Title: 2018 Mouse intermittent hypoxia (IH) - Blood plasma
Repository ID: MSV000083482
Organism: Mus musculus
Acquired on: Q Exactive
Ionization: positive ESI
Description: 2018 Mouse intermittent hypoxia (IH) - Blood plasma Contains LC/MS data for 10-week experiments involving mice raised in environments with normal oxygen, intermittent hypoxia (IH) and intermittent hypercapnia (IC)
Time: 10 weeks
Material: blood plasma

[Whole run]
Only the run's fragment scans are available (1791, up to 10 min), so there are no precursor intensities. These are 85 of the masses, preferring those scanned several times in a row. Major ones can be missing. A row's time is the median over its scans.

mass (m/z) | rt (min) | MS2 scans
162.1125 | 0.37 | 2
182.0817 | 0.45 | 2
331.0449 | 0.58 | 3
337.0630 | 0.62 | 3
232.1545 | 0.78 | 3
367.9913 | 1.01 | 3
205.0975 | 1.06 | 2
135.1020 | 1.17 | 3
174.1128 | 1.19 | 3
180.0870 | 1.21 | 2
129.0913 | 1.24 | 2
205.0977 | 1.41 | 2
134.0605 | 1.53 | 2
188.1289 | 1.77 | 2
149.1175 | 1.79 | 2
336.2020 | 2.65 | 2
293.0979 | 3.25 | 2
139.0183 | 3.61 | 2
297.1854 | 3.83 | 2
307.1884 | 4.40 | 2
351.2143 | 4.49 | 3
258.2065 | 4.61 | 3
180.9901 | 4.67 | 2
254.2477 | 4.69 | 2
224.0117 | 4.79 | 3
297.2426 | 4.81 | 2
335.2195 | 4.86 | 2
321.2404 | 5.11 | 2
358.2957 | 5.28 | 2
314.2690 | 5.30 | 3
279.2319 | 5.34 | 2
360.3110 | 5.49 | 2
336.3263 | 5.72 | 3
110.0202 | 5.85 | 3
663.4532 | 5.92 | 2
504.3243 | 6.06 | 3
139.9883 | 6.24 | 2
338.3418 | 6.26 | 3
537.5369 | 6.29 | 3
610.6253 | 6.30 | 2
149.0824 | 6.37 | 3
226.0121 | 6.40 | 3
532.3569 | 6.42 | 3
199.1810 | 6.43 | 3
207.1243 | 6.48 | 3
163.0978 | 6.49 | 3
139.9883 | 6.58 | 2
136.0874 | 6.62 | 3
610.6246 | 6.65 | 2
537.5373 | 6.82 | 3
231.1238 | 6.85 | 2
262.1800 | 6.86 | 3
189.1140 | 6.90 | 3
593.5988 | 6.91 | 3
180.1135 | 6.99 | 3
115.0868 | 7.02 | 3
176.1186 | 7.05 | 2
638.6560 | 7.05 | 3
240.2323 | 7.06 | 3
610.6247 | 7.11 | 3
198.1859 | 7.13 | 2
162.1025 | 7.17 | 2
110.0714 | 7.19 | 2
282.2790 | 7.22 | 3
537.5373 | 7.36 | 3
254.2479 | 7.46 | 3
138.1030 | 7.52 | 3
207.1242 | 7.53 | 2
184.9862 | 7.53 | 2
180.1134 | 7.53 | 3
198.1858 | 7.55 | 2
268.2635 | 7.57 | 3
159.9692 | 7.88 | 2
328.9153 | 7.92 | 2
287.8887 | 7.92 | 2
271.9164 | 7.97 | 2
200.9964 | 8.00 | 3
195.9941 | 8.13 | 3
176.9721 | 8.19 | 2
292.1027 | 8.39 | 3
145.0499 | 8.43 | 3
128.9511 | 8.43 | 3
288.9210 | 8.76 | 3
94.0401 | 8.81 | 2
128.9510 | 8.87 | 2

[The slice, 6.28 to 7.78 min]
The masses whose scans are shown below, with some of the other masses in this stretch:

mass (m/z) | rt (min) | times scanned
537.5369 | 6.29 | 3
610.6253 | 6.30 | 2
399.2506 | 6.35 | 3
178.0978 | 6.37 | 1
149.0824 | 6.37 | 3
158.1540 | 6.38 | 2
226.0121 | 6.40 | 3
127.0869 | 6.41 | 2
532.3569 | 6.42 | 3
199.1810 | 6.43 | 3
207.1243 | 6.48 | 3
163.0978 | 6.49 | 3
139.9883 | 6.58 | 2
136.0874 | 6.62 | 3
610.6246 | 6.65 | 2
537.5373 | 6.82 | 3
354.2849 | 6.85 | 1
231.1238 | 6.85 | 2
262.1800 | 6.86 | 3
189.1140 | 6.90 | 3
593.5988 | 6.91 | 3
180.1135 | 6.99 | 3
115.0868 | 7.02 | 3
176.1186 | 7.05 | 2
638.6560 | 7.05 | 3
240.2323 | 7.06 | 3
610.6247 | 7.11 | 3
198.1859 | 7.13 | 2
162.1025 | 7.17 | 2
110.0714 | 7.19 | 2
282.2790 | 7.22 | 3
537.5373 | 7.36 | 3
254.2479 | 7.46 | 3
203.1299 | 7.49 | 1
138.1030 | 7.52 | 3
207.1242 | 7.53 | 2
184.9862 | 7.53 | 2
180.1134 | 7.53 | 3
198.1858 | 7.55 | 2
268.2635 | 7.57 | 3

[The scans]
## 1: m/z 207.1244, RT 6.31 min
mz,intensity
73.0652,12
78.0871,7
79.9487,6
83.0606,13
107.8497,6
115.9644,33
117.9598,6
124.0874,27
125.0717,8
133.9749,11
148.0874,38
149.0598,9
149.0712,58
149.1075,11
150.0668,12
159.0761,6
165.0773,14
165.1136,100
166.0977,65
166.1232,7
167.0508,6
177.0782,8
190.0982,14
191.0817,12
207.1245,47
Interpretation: The ion is C10H15N4O+.
Assigned peaks:
73.0652 C4H9O+
83.0606 C4H7N2+
124.0874 C6H10N3+ (loss of C4H5NO)
125.0717 C6H9N2O+ (loss of C4H6N2)
148.0874 C8H10N3+ (loss of C2H5NO)
149.0712 C8H9N2O+ (loss of C2H6N2)
149.1075 C9H13N2+ (loss of CH2N2O)
150.0668 C7H8N3O+ (loss of C3H7N)
165.0773 C7H9N4O+ (loss of C3H6)
165.1136 C8H13N4+ (loss of C2H2O)
166.0977 C8H12N3O+ (loss of C2H3N)
177.0782 C8H9N4O+ (loss of C2H6)
190.0982 C10H12N3O+ (loss of NH3)
207.1245 C10H15N4O+ precursor

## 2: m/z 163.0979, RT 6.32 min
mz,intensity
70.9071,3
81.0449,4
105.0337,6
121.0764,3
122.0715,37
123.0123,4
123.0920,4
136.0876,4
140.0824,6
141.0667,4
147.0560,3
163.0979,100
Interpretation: The ion is C8H11N4+.
Assigned peaks:
81.0449 C4H5N2+ (loss of C4H6N2)
121.0764 C7H9N2+ (loss of CH2N2)
122.0715 C6H8N3+ (loss of C2H3N)
123.0920 C7H11N2+ (loss of CN2)
136.0876 C7H10N3+ (loss of HCN)
163.0979 C8H11N4+ precursor

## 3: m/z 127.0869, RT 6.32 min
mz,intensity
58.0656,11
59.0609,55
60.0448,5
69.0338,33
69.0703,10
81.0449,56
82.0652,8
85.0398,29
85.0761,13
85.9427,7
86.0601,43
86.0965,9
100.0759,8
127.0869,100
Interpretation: The ion is C6H11N2O+.
Assigned peaks:
58.0656 C3H8N+ (loss of C3H3NO)
59.0609 C2H7N2+ (loss of C4H4O)
60.0448 C2H6NO+ (loss of C4H5N)
69.0338 C4H5O+ (loss of C2H6N2)
69.0703 C5H9+ (loss of CH2N2O)
81.0449 C4H5N2+ (loss of C2H6O)
82.0652 C5H8N+ (loss of CH3NO)
85.0398 C3H5N2O+ (loss of C3H6)
85.0761 C4H9N2+ (loss of C2H2O)
86.0601 C4H8NO+ (loss of C2H3N)
100.0759 C5H10NO+ (loss of HCN)
127.0869 C6H11N2O+ precursor

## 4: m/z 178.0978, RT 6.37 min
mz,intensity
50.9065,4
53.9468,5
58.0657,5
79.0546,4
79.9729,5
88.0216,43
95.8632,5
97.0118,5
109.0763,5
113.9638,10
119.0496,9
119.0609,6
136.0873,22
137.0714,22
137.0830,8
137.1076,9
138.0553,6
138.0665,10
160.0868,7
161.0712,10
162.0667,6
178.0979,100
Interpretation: Tentative composition C9H12N3O+.
Assigned peaks:
58.0657 C3H8N+
79.0546 C6H7+ (loss of C3H5N3O)
109.0763 C6H9N2+ (loss of C3H3NO)
119.0496 C8H7O+ (loss of CH5N3)
119.0609 C7H7N2+ (loss of C2H5NO)
136.0873 C7H10N3+ (loss of C2H2O)
137.0714 C7H9N2O+ (loss of C2H3N)
137.0830 C8H11NO+•
138.0665 C6H8N3O+ (loss of C3H4)
160.0868 C9H10N3+ (loss of H2O)
161.0712 C9H9N2O+ (loss of NH3)
162.0667 C8H8N3O+ (loss of CH4)
178.0979 C9H12N3O+ precursor

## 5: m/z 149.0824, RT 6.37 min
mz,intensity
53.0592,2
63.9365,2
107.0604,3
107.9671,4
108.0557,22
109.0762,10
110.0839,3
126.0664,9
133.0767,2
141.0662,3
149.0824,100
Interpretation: The ion is C7H9N4+.
Assigned peaks:
107.0604 C6H7N2+ (loss of CH2N2)
108.0557 C5H6N3+ (loss of C2H3N)
109.0762 C6H9N2+ (loss of CN2)
149.0824 C7H9N4+ precursor

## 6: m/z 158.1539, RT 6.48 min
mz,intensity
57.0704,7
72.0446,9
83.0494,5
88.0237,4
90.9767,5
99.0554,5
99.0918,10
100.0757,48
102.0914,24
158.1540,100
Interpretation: Likely formula C9H19NO ([M+H]+, ion C9H20NO+).
Assigned peaks:
57.0704 C4H9+
72.0446 C3H6NO+ (loss of C6H14)
83.0494 C5H7O+
100.0757 C5H10NO+ (loss of C4H10)
102.0914 C5H12NO+ (loss of C4H8)
158.1540 C9H20NO+ precursor

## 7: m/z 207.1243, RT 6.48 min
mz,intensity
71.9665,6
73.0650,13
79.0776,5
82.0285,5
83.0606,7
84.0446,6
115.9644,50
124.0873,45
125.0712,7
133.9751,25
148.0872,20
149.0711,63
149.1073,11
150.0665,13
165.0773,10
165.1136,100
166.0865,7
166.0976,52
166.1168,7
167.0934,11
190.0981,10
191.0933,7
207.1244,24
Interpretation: The ion is C10H15N4O+.
Assigned peaks:
73.0650 C4H9O+
82.0285 C4H4NO+
83.0606 C4H7N2+
84.0446 C4H6NO+
124.0873 C6H10N3+ (loss of C4H5NO)
125.0712 C6H9N2O+ (loss of C4H6N2)
148.0872 C8H10N3+ (loss of C2H5NO)
149.0711 C8H9N2O+ (loss of C2H6N2)
149.1073 C9H13N2+ (loss of CH2N2O)
150.0665 C7H8N3O+ (loss of C3H7N)
165.0773 C7H9N4O+ (loss of C3H6)
165.1136 C8H13N4+ (loss of C2H2O)
166.0976 C8H12N3O+ (loss of C2H3N)
167.0934 C7H11N4O+ (loss of C3H4)
190.0981 C10H12N3O+ (loss of NH3)
191.0933 C9H11N4O+ (loss of CH4)
207.1244 C10H15N4O+ precursor

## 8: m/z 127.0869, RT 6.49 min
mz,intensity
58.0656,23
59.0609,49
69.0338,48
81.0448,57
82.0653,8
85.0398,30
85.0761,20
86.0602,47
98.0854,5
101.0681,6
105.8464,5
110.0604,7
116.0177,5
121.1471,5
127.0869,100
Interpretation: The ion is C6H11N2O+.
Assigned peaks:
58.0656 C3H8N+ (loss of C3H3NO)
59.0609 C2H7N2+ (loss of C4H4O)
69.0338 C4H5O+ (loss of C2H6N2)
81.0448 C4H5N2+ (loss of C2H6O)
82.0653 C5H8N+ (loss of CH3NO)
85.0398 C3H5N2O+ (loss of C3H6)
85.0761 C4H9N2+ (loss of C2H2O)
86.0602 C4H8NO+ (loss of C2H3N)
110.0604 C6H8NO+ (loss of NH3)
127.0869 C6H11N2O+ precursor

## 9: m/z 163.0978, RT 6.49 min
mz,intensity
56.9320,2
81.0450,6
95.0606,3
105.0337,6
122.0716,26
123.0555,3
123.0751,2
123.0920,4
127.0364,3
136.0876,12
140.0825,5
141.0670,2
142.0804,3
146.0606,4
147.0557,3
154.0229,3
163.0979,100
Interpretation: The ion is C8H11N4+.
Assigned peaks:
81.0450 C4H5N2+ (loss of C4H6N2)
95.0606 C5H7N2+ (loss of C3H4N2)
122.0716 C6H8N3+ (loss of C2H3N)
123.0920 C7H11N2+ (loss of CN2)
136.0876 C7H10N3+ (loss of HCN)
163.0979 C8H11N4+ precursor

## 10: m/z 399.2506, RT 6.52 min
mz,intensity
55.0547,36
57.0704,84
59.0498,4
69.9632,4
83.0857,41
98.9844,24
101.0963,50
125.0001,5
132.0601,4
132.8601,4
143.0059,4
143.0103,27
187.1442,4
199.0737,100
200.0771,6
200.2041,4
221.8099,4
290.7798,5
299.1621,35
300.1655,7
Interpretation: [M+H]+ of C18H39O7P: Tri(butoxyethyl)phosphate, CCCCOCCOP(=O)(OCCOCCCC)OCCOCCCC.
Assigned peaks:
55.0547 C4H7+
57.0704 C4H9+ (*CCCC)
83.0857 C6H11+
98.9844 H4O4P+
101.0963 C6H13O+ (*CCOCCCC)
125.0001 C2H6O4P+
143.0103 C2H8O5P+
199.0737 C6H16O5P+
299.1621 C12H28O6P+ (*OP(=O)(OCCOCCCC)OCCOCCCC)
Candidates for C18H39O7P [M+H]+, with the chance of each:
Tri(butoxyethyl)phosphate, CCCCOCCOP(=O)(OCCOCCCC)OCCOCCCC (0.96)
other (0.04)

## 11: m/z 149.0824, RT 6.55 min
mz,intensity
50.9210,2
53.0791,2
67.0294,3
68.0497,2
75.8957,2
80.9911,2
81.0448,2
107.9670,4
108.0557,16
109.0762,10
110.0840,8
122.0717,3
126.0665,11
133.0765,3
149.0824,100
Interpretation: The ion is C7H9N4+.
Assigned peaks:
67.0294 C3H3N2+ (loss of C4H6N2)
68.0497 C4H6N+ (loss of C3H3N3)
81.0448 C4H5N2+ (loss of C3H4N2)
108.0557 C5H6N3+ (loss of C2H3N)
109.0762 C6H9N2+ (loss of CN2)
122.0717 C6H8N3+ (loss of HCN)
149.0824 C7H9N4+ precursor

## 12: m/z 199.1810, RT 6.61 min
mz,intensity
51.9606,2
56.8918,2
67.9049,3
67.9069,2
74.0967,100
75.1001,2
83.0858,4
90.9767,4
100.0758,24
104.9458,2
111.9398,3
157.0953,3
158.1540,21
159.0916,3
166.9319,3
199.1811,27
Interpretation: Likely formula C11H22N2O ([M+H]+, ion C11H23N2O+). Likely class: Organic carbonic acids and derivatives.
Assigned peaks:
74.0967 C4H12N+
83.0858 C6H11+
100.0758 C5H10NO+ (loss of C6H13N)
158.1540 C9H20NO+ (loss of C2H3N)
199.1811 C11H23N2O+ precursor
Candidates for C11H22N2O [M+H]+, with the chance of each:
3-cyclohexyl-1,1-diethylurea, CCN(CC)C(=O)NC1CCCCC1 (0.20)
other (0.80)

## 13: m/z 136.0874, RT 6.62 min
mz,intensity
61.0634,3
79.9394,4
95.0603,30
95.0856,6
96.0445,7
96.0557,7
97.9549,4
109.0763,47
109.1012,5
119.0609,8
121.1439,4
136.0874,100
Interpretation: The ion is C7H10N3+.
Assigned peaks:
95.0603 C5H7N2+ (loss of C2H3N)
96.0557 C4H6N3+ (loss of C3H4)
109.0763 C6H9N2+ (loss of HCN)
119.0609 C7H7N2+ (loss of NH3)
136.0874 C7H10N3+ precursor

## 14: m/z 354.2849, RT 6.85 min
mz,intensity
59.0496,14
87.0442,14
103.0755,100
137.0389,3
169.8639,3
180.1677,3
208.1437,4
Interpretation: Likely formula C17H36O6 ([M+NH4]+, ion C17H40NO6+). Likely class: Organooxygen compounds.
Assigned peaks:
59.0496 C3H7O+
87.0442 C4H7O2+
103.0755 C5H11O2+
Candidates for C17H36O6 [M+NH4]+, with the chance of each:
CCCCOCCOCCOCOCCOCCOCCCC (0.40)
other (0.60)

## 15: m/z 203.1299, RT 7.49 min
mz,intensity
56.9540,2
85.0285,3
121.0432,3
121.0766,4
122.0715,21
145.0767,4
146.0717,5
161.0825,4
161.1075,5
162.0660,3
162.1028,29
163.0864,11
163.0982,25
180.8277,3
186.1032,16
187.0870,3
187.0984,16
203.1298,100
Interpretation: Tentative composition C11H15N4+. This ion alone may not settle the call.
Assigned peaks:
121.0766 C7H9N2+ (loss of C4H6N2)
122.0715 C6H8N3+ (loss of C5H7N)
145.0767 C9H9N2+ (loss of C2H6N2)
146.0717 C8H8N3+ (loss of C3H7N)
161.0825 C8H9N4+ (loss of C3H6)
161.1075 C10H13N2+ (loss of CH2N2)
162.1028 C9H12N3+ (loss of C2H3N)
163.0982 C8H11N4+ (loss of C3H4)
186.1032 C11H12N3+ (loss of NH3)
187.0984 C10H11N4+ (loss of CH4)
203.1298 C11H15N4+ precursor

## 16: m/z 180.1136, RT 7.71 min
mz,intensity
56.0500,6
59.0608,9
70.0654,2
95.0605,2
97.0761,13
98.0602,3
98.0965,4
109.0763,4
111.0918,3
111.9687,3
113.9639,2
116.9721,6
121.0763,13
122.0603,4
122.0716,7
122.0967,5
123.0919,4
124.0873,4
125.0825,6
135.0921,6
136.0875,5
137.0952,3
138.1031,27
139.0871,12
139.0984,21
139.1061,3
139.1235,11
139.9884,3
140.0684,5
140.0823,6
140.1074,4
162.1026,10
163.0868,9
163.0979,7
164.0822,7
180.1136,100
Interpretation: The ion is C9H14N3O+.
Assigned peaks:
56.0500 C3H6N+
59.0608 C2H7N2+
70.0654 C4H8N+
95.0605 C5H7N2+ (loss of C4H7NO)
97.0761 C5H9N2+ (loss of C4H5NO)
98.0602 C5H8NO+ (loss of C4H6N2)
98.0965 C6H12N+ (loss of C3H2N2O)
109.0763 C6H9N2+ (loss of C3H5NO)
111.0918 C6H11N2+ (loss of C3H3NO)
121.0763 C7H9N2+ (loss of C2H5NO)
122.0603 C7H8NO+ (loss of C2H6N2)
122.0716 C6H8N3+ (loss of C3H6O)
122.0967 C8H12N+ (loss of CH2N2O)
123.0919 C7H11N2+ (loss of C2H3NO)
124.0873 C6H10N3+ (loss of C3H4O)
135.0921 C8H11N2+ (loss of CH3NO)
136.0875 C7H10N3+ (loss of C2H4O)
138.1031 C7H12N3+ (loss of C2H2O)
139.0871 C7H11N2O+ (loss of C2H3N)
140.0823 C6H10N3O+ (loss of C3H4)
140.1074 C8H14NO+ (loss of CN2)
162.1026 C9H12N3+ (loss of H2O)
163.0868 C9H11N2O+ (loss of NH3)
164.0822 C8H10N3O+ (loss of CH4)
180.1136 C9H14N3O+ precursor

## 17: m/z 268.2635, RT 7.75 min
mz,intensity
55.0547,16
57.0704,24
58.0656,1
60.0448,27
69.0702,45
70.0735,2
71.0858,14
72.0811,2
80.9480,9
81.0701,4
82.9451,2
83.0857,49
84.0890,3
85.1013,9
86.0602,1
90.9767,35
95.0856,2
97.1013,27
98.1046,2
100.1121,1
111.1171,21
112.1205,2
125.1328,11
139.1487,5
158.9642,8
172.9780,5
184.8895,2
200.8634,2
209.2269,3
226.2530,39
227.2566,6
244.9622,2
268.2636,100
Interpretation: Tentative composition C17H34NO+.
Assigned peaks:
55.0547 C4H7+
57.0704 C4H9+
60.0448 C2H6NO+
69.0702 C5H9+
71.0858 C5H11+
81.0701 C6H9+
83.0857 C6H11+
85.1013 C6H13+
95.0856 C7H11+
97.1013 C7H13+
111.1171 C8H15+
125.1328 C9H17+
139.1487 C10H19+
209.2269 C15H29+ (loss of C2H5NO)
226.2530 C15H32N+ (loss of C2H2O)
268.2636 C17H34NO+ precursor

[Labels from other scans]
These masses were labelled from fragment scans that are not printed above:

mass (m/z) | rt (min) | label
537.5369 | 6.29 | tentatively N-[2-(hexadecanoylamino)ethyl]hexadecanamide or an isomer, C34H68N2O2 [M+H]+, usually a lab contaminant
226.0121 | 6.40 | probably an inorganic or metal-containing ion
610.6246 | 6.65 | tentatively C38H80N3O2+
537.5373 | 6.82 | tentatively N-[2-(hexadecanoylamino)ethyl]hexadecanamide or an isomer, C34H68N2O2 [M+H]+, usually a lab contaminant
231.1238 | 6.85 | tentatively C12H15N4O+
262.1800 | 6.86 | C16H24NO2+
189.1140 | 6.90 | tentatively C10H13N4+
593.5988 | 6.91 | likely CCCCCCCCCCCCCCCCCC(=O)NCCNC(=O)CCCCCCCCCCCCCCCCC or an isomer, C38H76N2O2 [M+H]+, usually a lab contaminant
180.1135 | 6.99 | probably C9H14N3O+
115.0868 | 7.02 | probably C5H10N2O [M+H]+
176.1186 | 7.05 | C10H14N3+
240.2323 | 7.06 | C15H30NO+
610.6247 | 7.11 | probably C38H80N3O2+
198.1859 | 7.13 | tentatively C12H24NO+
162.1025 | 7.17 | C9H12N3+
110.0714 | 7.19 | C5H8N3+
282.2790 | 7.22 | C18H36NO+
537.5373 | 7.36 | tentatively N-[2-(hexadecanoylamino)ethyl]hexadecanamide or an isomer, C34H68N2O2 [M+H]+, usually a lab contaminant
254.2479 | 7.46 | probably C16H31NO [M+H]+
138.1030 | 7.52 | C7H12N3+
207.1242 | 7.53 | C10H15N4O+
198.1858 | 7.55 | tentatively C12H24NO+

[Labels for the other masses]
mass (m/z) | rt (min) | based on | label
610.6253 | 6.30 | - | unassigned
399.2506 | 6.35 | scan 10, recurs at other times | Tri(butoxyethyl)phosphate, C18H39O7P [M+H]+, usually a lab contaminant (perhaps background, or a peak's tail)
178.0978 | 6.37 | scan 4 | tentatively C9H12N3O+
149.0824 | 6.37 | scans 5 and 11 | C7H9N4+
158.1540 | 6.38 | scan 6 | probably C9H19NO [M+H]+
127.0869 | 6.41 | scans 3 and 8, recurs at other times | C6H11N2O+ (perhaps background, or a peak's tail)
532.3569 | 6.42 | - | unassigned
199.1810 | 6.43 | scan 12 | probably C11H22N2O [M+H]+
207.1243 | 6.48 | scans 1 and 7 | C10H15N4O+
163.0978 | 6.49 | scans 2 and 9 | C8H11N4+
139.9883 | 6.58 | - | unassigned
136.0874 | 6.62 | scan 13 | C7H10N3+
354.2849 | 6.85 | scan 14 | probably C17H36O6 [M+NH4]+
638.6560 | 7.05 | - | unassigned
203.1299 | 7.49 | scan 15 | tentatively C11H15N4+
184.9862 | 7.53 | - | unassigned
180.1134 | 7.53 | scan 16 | C9H14N3O+
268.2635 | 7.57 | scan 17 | tentatively C17H34NO+